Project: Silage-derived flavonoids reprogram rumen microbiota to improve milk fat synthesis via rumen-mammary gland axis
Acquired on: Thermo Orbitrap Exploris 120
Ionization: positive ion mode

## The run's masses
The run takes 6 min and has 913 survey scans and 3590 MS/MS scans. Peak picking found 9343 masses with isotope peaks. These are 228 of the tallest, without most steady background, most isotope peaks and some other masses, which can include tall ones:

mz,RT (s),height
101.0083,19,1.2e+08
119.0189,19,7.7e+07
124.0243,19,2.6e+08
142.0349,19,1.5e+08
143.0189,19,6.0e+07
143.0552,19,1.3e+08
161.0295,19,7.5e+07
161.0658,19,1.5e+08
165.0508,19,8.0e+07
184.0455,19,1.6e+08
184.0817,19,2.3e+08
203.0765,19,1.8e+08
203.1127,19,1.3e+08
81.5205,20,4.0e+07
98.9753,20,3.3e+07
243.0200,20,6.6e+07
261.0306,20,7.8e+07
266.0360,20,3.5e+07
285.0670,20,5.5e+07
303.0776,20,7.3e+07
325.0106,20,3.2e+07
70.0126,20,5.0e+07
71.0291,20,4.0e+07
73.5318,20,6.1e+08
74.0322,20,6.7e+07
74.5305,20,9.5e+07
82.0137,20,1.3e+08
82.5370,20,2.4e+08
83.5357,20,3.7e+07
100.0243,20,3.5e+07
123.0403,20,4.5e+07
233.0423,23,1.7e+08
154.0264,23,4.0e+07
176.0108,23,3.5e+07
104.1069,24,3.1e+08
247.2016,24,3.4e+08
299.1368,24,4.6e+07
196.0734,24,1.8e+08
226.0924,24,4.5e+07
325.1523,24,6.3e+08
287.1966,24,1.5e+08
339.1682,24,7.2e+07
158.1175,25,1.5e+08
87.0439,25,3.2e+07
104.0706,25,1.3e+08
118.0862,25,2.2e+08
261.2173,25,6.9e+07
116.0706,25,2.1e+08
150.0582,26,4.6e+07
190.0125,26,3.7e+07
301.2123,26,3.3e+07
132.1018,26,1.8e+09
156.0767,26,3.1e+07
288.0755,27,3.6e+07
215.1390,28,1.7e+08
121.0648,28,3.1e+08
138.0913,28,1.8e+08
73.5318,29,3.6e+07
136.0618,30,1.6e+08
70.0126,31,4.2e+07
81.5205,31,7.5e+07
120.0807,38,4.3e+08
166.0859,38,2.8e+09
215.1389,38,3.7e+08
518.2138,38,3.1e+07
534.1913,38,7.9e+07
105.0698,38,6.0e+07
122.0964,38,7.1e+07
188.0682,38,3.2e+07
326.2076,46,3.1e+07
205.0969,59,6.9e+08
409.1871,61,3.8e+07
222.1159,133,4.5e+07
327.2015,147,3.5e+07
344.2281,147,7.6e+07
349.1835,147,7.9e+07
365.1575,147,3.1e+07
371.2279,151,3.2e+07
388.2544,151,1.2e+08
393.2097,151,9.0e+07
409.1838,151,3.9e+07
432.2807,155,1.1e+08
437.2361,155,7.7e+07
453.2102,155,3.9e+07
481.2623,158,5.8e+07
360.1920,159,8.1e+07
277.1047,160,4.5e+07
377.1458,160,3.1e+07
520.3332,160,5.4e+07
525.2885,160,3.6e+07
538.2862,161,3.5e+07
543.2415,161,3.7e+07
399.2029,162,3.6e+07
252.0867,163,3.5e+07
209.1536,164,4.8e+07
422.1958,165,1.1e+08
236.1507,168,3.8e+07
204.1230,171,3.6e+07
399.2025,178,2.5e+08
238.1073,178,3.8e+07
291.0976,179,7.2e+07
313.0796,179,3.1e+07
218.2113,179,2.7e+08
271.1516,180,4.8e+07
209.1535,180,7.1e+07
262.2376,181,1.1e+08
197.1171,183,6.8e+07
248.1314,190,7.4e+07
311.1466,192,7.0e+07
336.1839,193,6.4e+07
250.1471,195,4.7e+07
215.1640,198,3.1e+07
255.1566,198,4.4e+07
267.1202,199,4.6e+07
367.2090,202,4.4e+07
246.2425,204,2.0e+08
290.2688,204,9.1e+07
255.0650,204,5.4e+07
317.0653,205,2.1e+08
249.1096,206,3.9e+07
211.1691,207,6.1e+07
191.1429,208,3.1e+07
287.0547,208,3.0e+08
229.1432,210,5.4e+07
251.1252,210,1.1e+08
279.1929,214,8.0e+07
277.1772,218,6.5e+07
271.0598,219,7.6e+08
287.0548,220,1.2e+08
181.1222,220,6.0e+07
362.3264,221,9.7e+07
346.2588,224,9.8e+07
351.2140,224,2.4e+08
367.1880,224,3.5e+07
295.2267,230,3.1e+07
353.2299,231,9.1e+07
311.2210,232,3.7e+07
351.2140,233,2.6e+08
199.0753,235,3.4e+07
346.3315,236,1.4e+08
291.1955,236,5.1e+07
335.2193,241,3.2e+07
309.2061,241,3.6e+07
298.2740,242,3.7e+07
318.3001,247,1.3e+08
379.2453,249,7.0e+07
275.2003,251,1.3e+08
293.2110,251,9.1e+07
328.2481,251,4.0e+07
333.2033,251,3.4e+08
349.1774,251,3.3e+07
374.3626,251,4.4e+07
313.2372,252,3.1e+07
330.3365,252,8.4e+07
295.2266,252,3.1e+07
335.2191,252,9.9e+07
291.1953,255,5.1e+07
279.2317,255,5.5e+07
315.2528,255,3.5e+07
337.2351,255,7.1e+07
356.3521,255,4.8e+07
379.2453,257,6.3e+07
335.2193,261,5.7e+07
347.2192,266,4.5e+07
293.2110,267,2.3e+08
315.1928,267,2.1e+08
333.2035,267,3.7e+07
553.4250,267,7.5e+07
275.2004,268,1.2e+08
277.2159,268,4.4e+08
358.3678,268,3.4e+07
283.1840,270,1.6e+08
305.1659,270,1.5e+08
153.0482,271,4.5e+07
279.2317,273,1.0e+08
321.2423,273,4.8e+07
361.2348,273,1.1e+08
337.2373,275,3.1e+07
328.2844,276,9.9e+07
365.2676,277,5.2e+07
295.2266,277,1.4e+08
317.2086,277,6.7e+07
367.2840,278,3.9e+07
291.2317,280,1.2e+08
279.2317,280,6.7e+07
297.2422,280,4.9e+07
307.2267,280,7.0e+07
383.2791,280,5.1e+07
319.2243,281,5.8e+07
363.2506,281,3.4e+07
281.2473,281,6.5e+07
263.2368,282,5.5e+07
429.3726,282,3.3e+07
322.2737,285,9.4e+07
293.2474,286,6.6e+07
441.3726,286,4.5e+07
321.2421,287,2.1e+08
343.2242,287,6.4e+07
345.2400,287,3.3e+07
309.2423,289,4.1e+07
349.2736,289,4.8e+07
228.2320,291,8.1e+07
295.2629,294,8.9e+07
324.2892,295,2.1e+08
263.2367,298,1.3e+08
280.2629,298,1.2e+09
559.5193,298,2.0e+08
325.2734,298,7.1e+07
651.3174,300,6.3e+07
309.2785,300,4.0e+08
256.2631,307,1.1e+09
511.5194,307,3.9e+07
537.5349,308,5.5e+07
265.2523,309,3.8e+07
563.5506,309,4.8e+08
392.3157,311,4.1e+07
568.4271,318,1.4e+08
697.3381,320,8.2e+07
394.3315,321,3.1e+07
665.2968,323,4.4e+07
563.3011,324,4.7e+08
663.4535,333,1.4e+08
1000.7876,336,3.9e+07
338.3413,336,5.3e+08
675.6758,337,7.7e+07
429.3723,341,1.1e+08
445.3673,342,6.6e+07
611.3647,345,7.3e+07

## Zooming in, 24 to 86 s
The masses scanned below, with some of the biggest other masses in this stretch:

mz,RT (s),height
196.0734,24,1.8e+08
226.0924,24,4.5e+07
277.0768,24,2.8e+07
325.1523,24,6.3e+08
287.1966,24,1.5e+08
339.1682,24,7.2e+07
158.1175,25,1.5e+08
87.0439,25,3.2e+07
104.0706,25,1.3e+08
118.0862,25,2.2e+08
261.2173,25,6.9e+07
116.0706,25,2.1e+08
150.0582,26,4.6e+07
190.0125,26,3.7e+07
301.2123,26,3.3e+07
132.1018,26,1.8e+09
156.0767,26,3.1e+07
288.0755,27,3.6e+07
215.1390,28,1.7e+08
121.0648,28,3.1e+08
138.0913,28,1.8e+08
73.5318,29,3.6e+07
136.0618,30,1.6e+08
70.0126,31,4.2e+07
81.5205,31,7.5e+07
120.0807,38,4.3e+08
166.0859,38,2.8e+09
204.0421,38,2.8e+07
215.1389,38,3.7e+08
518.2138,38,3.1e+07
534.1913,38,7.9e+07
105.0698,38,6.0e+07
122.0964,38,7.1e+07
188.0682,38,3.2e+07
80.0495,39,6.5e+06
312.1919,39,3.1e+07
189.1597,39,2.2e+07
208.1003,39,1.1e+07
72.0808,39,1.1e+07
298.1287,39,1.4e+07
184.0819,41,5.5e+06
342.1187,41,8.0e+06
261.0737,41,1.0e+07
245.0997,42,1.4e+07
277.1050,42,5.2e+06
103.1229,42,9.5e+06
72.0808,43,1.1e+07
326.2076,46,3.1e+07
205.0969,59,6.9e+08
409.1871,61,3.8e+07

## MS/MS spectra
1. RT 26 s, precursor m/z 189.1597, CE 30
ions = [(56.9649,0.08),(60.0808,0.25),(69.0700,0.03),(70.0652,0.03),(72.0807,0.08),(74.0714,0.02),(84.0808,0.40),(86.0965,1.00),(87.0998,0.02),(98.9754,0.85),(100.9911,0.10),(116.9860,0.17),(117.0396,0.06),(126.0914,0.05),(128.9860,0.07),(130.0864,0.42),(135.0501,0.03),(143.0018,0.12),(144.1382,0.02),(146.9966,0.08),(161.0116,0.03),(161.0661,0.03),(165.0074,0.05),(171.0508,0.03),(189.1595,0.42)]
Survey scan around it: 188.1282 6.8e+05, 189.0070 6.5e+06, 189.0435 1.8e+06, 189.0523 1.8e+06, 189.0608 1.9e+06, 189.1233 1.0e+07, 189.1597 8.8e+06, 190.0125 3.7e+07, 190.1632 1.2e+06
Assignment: Ion formula C9H21N2O2+; adduct and structure open.
Assigned peaks:
189.1595 C9H21N2O2+ (precursor)
130.0864 C6H12NO2+ (loss of C3H9N)
126.0914 C7H12NO+
86.0965 C5H12N+ (loss of C4H9NO2)
84.0808 C5H10N+ (loss of C4H11NO2)
72.0807 C4H10N+ (loss of C5H11NO2)
60.0808 C3H10N+ (loss of C6H11NO2)

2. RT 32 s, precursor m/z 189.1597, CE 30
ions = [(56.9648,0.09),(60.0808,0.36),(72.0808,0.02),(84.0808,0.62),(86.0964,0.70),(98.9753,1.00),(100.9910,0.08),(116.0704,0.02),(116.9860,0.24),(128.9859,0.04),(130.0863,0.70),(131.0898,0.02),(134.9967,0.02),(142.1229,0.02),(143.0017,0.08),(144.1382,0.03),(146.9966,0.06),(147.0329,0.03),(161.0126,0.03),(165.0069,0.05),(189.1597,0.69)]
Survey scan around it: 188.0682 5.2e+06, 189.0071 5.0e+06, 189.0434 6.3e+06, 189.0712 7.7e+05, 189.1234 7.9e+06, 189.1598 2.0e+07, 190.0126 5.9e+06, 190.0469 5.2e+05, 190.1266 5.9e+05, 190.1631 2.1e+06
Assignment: Ion formula C9H21N2O2+; adduct and structure open. Class: Carboxylic acids and derivatives. The spectrum may be mixed.
Assigned peaks:
189.1597 C9H21N2O2+ (precursor)
130.0863 C6H12NO2+ (loss of C3H9N)
86.0964 C5H12N+ (loss of C4H9NO2)
84.0808 C5H10N+ (loss of C4H11NO2)
60.0808 C3H10N+ (loss of C6H11NO2)

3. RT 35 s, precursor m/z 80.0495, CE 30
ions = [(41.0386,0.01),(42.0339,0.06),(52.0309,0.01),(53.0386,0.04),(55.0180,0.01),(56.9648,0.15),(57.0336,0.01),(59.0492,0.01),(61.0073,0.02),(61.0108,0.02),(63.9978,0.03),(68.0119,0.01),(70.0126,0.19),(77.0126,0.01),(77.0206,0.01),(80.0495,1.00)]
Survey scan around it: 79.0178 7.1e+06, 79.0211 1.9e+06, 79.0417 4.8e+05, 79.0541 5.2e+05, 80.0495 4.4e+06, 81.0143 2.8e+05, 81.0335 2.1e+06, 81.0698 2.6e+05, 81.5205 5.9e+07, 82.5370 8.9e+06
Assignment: Ion formula probably C5H6N+. This spectrum alone may not be enough to confirm it.

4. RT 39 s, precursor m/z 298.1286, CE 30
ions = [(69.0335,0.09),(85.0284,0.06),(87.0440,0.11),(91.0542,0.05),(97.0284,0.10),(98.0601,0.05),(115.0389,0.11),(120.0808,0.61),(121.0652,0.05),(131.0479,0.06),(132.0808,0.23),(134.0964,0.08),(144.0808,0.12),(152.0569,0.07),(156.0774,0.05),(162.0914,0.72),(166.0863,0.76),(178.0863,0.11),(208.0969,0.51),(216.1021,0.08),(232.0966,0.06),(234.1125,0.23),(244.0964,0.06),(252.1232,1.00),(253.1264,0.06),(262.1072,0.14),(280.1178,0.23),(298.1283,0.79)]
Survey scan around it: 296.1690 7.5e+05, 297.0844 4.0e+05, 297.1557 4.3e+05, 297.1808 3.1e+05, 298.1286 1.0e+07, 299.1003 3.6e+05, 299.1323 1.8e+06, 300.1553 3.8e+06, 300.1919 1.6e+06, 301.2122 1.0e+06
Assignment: Likely formula C14H19NO6 ([M+H]+, ion C14H20NO6+). Class: Carboxylic acids and derivatives.
Assigned peaks:
298.1283 C14H20NO6+ (precursor)
280.1178 C14H18NO5+ (loss of H2O)
262.1072 C14H16NO4+ (loss of 2 H2O)
252.1232 C13H18NO4+ (loss of CH2O2)
244.0964 C14H14NO3+ (loss of 3 H2O)
234.1125 C13H16NO3+ (loss of CH2O2 + H2O)
232.0966 C13H14NO3+
216.1021 C13H14NO2+
208.0969 C11H14NO3+ (loss of C3H6O3)
178.0863 C10H12NO2+ (loss of C4H8O4)
166.0863 C9H12NO2+ (loss of C5H8O4)
162.0914 C10H12NO+ (loss of C4H8O5)
144.0808 C10H10N+ (loss of C4H10O6)
134.0964 C9H12N+ (loss of C5H8O6)
132.0808 C9H10N+ (loss of C5H10O6)
121.0652 C8H9O+ (loss of C6H11NO5)
120.0808 C8H10N+ (loss of C6H10O6)
115.0389 C5H7O3+ (loss of C9H13NO3)
98.0601 C5H8NO+
97.0284 C5H5O2+
91.0542 C7H7+
87.0440 C4H7O2+
85.0284 C4H5O2+
69.0335 C4H5O+
Chance of each structure for C14H19NO6 [M+H]+:
O=C(O)C(Cc1ccccc1)NC1OC(CO)C(O)C1O, p=0.11
O=C(O)C(Cc1ccccc1)NC1OCC(O)C(O)C1O (in silico), p=0.06
O=C(O)C(Cc1ccccc1)NCC1(O)OCC(O)C1O, p=0.04
O=C(O)C(Cc1ccccc1)NCC(=O)C(O)C(O)CO, p=0.04
none of these, p=0.75

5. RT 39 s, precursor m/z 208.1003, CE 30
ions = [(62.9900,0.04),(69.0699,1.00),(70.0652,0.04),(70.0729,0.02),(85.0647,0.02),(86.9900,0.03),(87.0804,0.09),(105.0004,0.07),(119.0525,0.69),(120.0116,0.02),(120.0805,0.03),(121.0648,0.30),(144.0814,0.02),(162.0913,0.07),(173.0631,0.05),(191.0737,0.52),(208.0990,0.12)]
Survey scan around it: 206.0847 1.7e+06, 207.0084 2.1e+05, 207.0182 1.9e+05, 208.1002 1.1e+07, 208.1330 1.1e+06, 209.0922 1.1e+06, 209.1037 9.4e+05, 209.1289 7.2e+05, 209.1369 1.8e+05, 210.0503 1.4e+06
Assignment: Ion formula C8H18NO3S+; adduct and structure open. Class: Carboxylic acids and derivatives.
Assigned peaks:
208.0990 C8H18NO3S+ (precursor)
191.0737 C8H15O3S+ (loss of NH3)
173.0631 C8H13O2S+ (loss of H2O + NH3)
121.0648 C8H9O+
119.0525 C5H11OS+ (loss of C3H7NO2)
105.0004 C3H5O2S+ (loss of C5H13NO)
87.0804 C5H11O+ (loss of C3H7NO2S)
70.0652 C4H8N+ (loss of C4H10O3S)
69.0699 C5H9+ (loss of C3H9NO3S)
62.9900 CH3OS+ (loss of C7H15NO2)

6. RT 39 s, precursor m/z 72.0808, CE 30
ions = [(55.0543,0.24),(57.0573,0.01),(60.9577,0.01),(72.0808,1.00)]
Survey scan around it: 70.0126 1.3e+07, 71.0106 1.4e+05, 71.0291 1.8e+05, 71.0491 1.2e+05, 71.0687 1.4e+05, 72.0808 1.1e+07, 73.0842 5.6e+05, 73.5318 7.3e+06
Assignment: Ion formula C4H10N+; adduct and structure open. May be an in-source fragment.
Assigned peaks:
72.0808 C4H10N+ (precursor)
55.0543 C4H7+ (loss of NH3)

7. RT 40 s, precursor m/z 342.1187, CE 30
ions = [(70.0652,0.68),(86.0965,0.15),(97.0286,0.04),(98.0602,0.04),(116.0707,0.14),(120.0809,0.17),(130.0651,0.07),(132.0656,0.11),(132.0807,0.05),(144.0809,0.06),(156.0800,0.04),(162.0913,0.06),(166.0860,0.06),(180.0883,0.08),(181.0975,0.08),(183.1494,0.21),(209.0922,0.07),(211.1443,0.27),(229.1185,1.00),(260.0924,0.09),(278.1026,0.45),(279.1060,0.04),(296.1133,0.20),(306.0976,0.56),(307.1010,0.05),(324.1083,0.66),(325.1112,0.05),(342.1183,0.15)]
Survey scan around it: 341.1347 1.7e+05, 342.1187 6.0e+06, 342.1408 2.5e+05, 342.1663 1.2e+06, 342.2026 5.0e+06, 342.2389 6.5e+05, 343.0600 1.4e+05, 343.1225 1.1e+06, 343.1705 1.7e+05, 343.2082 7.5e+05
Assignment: Likely formula C15H19NO8 ([M+H]+, ion C15H20NO8+). The spectrum may be mixed.
Assigned peaks:
342.1183 C15H20NO8+ (precursor)
324.1083 C15H18NO7+ (loss of H2O)
306.0976 C15H16NO6+ (loss of 2 H2O)
296.1133 C14H18NO6+ (loss of CH2O2)
278.1026 C14H16NO5+ (loss of CH2O2 + H2O)
260.0924 C14H14NO4+
166.0860 C9H12NO2+ (loss of C6H8O6)
162.0913 C10H12NO+ (loss of C5H8O7)
156.0800 C11H10N+ (loss of C4H10O8)
144.0809 C10H10N+ (loss of C5H10O8)
132.0807 C9H10N+
132.0656 C5H10NO3+
130.0651 C9H8N+
120.0809 C8H10N+
116.0707 C5H10NO2+
98.0602 C5H8NO+
86.0965 C5H12N+
70.0652 C4H8N+
Chance of each structure for C15H19NO8 [M+H]+:
O=C(O)C(Cc1ccccc1)NC(=O)C1OC(O)C(O)C(O)C1O (in silico), p=0.14
none of these, p=0.86

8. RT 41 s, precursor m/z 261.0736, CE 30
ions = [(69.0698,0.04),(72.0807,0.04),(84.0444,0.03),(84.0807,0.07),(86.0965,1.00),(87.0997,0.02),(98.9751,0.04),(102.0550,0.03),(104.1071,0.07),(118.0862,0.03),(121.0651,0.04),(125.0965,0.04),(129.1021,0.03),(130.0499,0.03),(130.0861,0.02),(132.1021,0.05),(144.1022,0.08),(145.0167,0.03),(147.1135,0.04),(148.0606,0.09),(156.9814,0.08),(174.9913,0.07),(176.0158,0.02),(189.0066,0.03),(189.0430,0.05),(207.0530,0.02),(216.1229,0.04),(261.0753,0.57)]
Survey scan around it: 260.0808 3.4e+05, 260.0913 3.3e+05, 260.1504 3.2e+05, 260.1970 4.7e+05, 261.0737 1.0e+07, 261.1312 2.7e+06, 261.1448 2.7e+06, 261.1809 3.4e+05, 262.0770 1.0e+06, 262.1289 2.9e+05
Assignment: Small ions: 148.0606 C5H10NO4+, 144.1022 C7H14NO2+, 104.1071 C5H14NO+, 86.0965 C5H12N+, 84.0807 C5H10N+. Commonly read as 86.0965 (leucine or isoleucine immonium), though other structures fit. No formula scored well. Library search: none.

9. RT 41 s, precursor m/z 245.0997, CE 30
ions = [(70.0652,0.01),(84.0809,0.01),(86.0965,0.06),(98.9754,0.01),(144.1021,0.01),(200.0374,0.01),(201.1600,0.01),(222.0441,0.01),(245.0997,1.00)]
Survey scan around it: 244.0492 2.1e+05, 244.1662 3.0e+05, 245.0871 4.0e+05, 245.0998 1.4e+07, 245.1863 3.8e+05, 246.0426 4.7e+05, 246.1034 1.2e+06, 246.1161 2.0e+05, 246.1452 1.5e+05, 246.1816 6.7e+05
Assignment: Small ions: 86.0965 C5H12N+, 84.0809 C5H10N+, 70.0652 C4H8N+. Commonly read as 86.0965 (leucine or isoleucine immonium), 84.0809 (lysine or pipecolate immonium), 70.0652 (proline immonium), though other structures fit. No formula scored well. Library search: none.

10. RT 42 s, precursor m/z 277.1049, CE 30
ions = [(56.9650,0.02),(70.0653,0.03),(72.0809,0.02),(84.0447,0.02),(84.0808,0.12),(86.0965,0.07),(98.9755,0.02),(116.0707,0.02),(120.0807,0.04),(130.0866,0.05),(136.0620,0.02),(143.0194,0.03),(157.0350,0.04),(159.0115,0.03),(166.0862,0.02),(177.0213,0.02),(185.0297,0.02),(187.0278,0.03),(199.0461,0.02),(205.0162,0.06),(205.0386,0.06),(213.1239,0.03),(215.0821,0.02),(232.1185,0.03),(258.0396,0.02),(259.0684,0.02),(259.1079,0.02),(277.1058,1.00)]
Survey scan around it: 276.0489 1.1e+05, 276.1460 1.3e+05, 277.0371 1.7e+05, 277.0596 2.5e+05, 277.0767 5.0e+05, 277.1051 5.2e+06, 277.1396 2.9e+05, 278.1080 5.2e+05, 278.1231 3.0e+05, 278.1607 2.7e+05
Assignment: Small ions: 136.0620 C5H6N5+, 130.0866 C6H12NO2+, 120.0807 C8H10N+, 116.0707 C5H10NO2+, 86.0965 C5H12N+, 84.0808 C5H10N+, 84.0447 C4H6NO+, 72.0809 C4H10N+, 70.0653 C4H8N+. Commonly read as 136.0620 (protonated adenine), 120.0807 (phenylalanine immonium), 86.0965 (leucine or isoleucine immonium), though other structures fit. No formula scored well. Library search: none.

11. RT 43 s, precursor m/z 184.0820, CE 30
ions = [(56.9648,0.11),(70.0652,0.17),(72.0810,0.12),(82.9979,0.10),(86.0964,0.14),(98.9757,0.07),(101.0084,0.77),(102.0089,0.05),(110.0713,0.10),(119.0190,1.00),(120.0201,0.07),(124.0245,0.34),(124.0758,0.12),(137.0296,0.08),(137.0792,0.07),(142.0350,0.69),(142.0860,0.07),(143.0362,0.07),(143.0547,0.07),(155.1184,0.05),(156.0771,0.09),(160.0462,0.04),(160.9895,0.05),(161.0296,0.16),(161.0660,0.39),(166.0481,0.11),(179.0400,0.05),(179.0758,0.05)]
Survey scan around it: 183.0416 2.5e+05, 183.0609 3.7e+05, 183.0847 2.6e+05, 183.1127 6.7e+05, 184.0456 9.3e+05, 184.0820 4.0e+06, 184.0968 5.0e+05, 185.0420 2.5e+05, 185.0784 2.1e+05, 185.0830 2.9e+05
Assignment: Precursor loses C3H6 to 142.0350. Small ions: 156.0771 C6H10N3O2+, 110.0713 C5H8N3+. No formula scored well. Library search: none.

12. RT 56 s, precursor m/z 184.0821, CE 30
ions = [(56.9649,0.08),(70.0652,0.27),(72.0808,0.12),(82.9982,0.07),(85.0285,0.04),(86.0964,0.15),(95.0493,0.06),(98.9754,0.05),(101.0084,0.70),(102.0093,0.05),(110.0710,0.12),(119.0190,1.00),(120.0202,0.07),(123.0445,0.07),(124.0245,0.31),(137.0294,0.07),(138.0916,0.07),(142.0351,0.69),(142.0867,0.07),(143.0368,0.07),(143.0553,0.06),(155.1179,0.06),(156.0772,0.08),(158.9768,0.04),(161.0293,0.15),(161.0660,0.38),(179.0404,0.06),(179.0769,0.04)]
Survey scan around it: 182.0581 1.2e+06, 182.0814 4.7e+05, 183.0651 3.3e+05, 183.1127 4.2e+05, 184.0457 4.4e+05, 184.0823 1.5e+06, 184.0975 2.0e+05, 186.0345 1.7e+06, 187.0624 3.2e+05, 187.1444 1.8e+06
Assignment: Precursor loses C3H6 to 142.0351. Small ions: 156.0772 C6H10N3O2+, 110.0710 C5H8N3+. No formula scored well. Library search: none.

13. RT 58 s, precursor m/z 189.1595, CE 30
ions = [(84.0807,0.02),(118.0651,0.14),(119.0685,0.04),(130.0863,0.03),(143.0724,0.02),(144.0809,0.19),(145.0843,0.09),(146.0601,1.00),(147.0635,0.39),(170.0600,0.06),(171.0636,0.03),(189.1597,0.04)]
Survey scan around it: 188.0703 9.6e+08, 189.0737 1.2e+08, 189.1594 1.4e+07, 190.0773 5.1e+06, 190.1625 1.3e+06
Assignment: Ion formula C9H21N2O2+; adduct and structure open. A better scan would help confirm this. Much of the strong signal is not assigned to this ion. The spectrum may be mixed.

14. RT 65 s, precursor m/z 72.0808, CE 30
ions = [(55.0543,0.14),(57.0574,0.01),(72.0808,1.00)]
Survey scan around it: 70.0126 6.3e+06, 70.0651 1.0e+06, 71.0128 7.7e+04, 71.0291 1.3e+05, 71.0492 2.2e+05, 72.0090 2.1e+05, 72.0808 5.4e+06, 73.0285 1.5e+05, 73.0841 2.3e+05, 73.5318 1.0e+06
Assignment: Ion formula C4H10N+; adduct and structure open. May be an in-source fragment.
Assigned peaks:
72.0808 C4H10N+ (precursor)
55.0543 C4H7+ (loss of NH3)

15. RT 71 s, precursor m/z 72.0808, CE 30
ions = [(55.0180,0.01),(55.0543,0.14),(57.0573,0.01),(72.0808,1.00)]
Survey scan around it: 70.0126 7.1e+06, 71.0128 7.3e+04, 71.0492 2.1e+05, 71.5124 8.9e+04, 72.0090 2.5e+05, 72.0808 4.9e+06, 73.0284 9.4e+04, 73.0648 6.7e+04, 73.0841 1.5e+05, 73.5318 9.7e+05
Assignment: Ion formula C4H10N+; adduct and structure open. May be an in-source fragment.
Assigned peaks:
72.0808 C4H10N+ (precursor)
55.0543 C4H7+ (loss of NH3)

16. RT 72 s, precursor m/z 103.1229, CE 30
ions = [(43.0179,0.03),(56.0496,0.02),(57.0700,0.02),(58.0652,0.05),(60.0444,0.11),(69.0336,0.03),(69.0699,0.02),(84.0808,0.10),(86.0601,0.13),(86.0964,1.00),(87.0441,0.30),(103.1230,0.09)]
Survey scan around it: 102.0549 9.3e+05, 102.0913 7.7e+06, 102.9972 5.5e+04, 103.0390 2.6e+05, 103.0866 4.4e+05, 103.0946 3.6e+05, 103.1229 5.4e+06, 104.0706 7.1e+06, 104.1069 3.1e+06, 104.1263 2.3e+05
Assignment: Best structure, with high confidence: Cadaverine, NCCCCCN (C5H14N2, [M+H]+). Class: Organonitrogen compounds.
Assigned peaks:
103.1230 C5H15N2+ (precursor)
86.0964 C5H12N+ (loss of NH3)
58.0652 C3H8N+ (loss of C2H7N)
Chance of each structure for C5H14N2 [M+H]+:
Cadaverine, NCCCCCN, p=0.91
none of these, p=0.09

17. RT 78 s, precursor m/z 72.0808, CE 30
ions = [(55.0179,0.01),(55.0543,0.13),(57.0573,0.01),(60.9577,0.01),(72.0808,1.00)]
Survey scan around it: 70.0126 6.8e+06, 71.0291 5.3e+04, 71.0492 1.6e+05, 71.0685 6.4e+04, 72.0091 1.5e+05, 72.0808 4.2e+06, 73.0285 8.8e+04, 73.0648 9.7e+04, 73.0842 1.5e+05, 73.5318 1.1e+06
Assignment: Ion formula C4H10N+; adduct and structure open. May be an in-source fragment.
Assigned peaks:
72.0808 C4H10N+ (precursor)
55.0543 C4H7+ (loss of NH3)

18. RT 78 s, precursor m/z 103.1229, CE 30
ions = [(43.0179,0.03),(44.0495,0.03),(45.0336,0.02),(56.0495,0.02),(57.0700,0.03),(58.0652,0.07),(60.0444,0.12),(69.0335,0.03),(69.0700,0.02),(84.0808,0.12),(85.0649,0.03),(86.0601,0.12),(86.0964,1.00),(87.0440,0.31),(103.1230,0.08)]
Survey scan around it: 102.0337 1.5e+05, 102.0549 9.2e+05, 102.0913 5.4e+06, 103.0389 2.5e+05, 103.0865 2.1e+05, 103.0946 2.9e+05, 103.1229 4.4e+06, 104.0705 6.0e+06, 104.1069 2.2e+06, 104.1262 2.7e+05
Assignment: Best structure, with high confidence: Cadaverine, NCCCCCN (C5H14N2, [M+H]+). Class: Organonitrogen compounds.
Assigned peaks:
103.1230 C5H15N2+ (precursor)
86.0964 C5H12N+ (loss of NH3)
58.0652 C3H8N+ (loss of C2H7N)
Chance of each structure for C5H14N2 [M+H]+:
Cadaverine, NCCCCCN, p=0.91
none of these, p=0.09

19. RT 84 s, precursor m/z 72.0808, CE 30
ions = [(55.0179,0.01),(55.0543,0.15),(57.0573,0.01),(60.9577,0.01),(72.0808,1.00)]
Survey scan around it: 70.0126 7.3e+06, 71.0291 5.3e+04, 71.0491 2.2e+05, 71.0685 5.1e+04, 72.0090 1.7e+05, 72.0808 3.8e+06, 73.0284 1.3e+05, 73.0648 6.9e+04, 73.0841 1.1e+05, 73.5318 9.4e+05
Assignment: Ion formula C4H10N+; adduct and structure open.
Assigned peaks:
72.0808 C4H10N+ (precursor)
55.0543 C4H7+ (loss of NH3)

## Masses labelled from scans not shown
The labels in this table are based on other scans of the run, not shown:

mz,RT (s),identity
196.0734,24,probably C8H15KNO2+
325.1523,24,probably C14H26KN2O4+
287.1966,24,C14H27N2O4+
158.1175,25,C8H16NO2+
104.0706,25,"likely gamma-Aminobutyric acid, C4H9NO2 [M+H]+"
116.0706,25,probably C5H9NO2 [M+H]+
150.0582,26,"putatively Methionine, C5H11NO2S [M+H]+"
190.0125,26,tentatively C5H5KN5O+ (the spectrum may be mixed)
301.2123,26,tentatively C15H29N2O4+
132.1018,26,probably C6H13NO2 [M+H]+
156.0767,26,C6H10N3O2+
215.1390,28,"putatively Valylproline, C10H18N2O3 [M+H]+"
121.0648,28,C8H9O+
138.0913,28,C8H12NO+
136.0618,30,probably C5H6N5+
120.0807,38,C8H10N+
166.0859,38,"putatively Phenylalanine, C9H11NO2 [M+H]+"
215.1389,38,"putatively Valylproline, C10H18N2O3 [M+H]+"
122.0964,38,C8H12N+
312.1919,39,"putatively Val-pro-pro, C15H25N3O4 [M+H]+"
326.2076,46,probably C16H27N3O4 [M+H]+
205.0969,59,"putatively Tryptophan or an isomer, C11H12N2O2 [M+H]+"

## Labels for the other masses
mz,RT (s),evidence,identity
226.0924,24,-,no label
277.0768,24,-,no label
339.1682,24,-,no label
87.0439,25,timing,probably [M+H-NH3]+ of the molecule that gives 104.0706 (likely gamma-Aminobutyric acid)
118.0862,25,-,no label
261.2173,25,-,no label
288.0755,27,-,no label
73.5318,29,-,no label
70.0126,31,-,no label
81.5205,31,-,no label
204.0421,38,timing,probably [M+K]+ of the molecule that gives 166.0859 (putatively Phenylalanine)
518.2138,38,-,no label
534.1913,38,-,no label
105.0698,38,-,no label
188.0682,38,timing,probably [M+Na]+ of the molecule that gives 166.0859 (putatively Phenylalanine)
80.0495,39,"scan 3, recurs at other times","tentatively C5H6N+ (perhaps background, or a peak's tail)"
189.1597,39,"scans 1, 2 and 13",C9H21N2O2+
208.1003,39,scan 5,C8H18NO3S+
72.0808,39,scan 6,C4H10N+
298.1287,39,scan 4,probably C14H19NO6 [M+H]+
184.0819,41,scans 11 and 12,no label
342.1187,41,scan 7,probably C15H19NO8 [M+H]+ (the spectrum may be mixed)
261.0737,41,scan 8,no label
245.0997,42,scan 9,no label
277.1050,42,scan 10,no label
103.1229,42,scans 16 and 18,"Cadaverine, C5H14N2 [M+H]+"
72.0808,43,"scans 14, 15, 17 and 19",C4H10N+
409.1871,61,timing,probably [2M+H]+ of the molecule that gives 205.0969 (putatively Tryptophan or an isomer)

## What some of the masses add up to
- At 25 s, 2 masses probably come from one molecule, likely gamma-Aminobutyric acid (C4H9NO2): 104.0706 [M+H]+ and 87.0439 [M+H-NH3]+.
- At 38 s, 3 masses probably come from one molecule, putatively Phenylalanine (C9H11NO2): 166.0859 [M+H]+, 188.0682 [M+Na]+ and 204.0421 [M+K]+.
- At 59 s, 2 masses probably come from one molecule, putatively Tryptophan or an isomer (C11H12N2O2): 205.0969 [M+H]+ and 409.1871 [2M+H]+.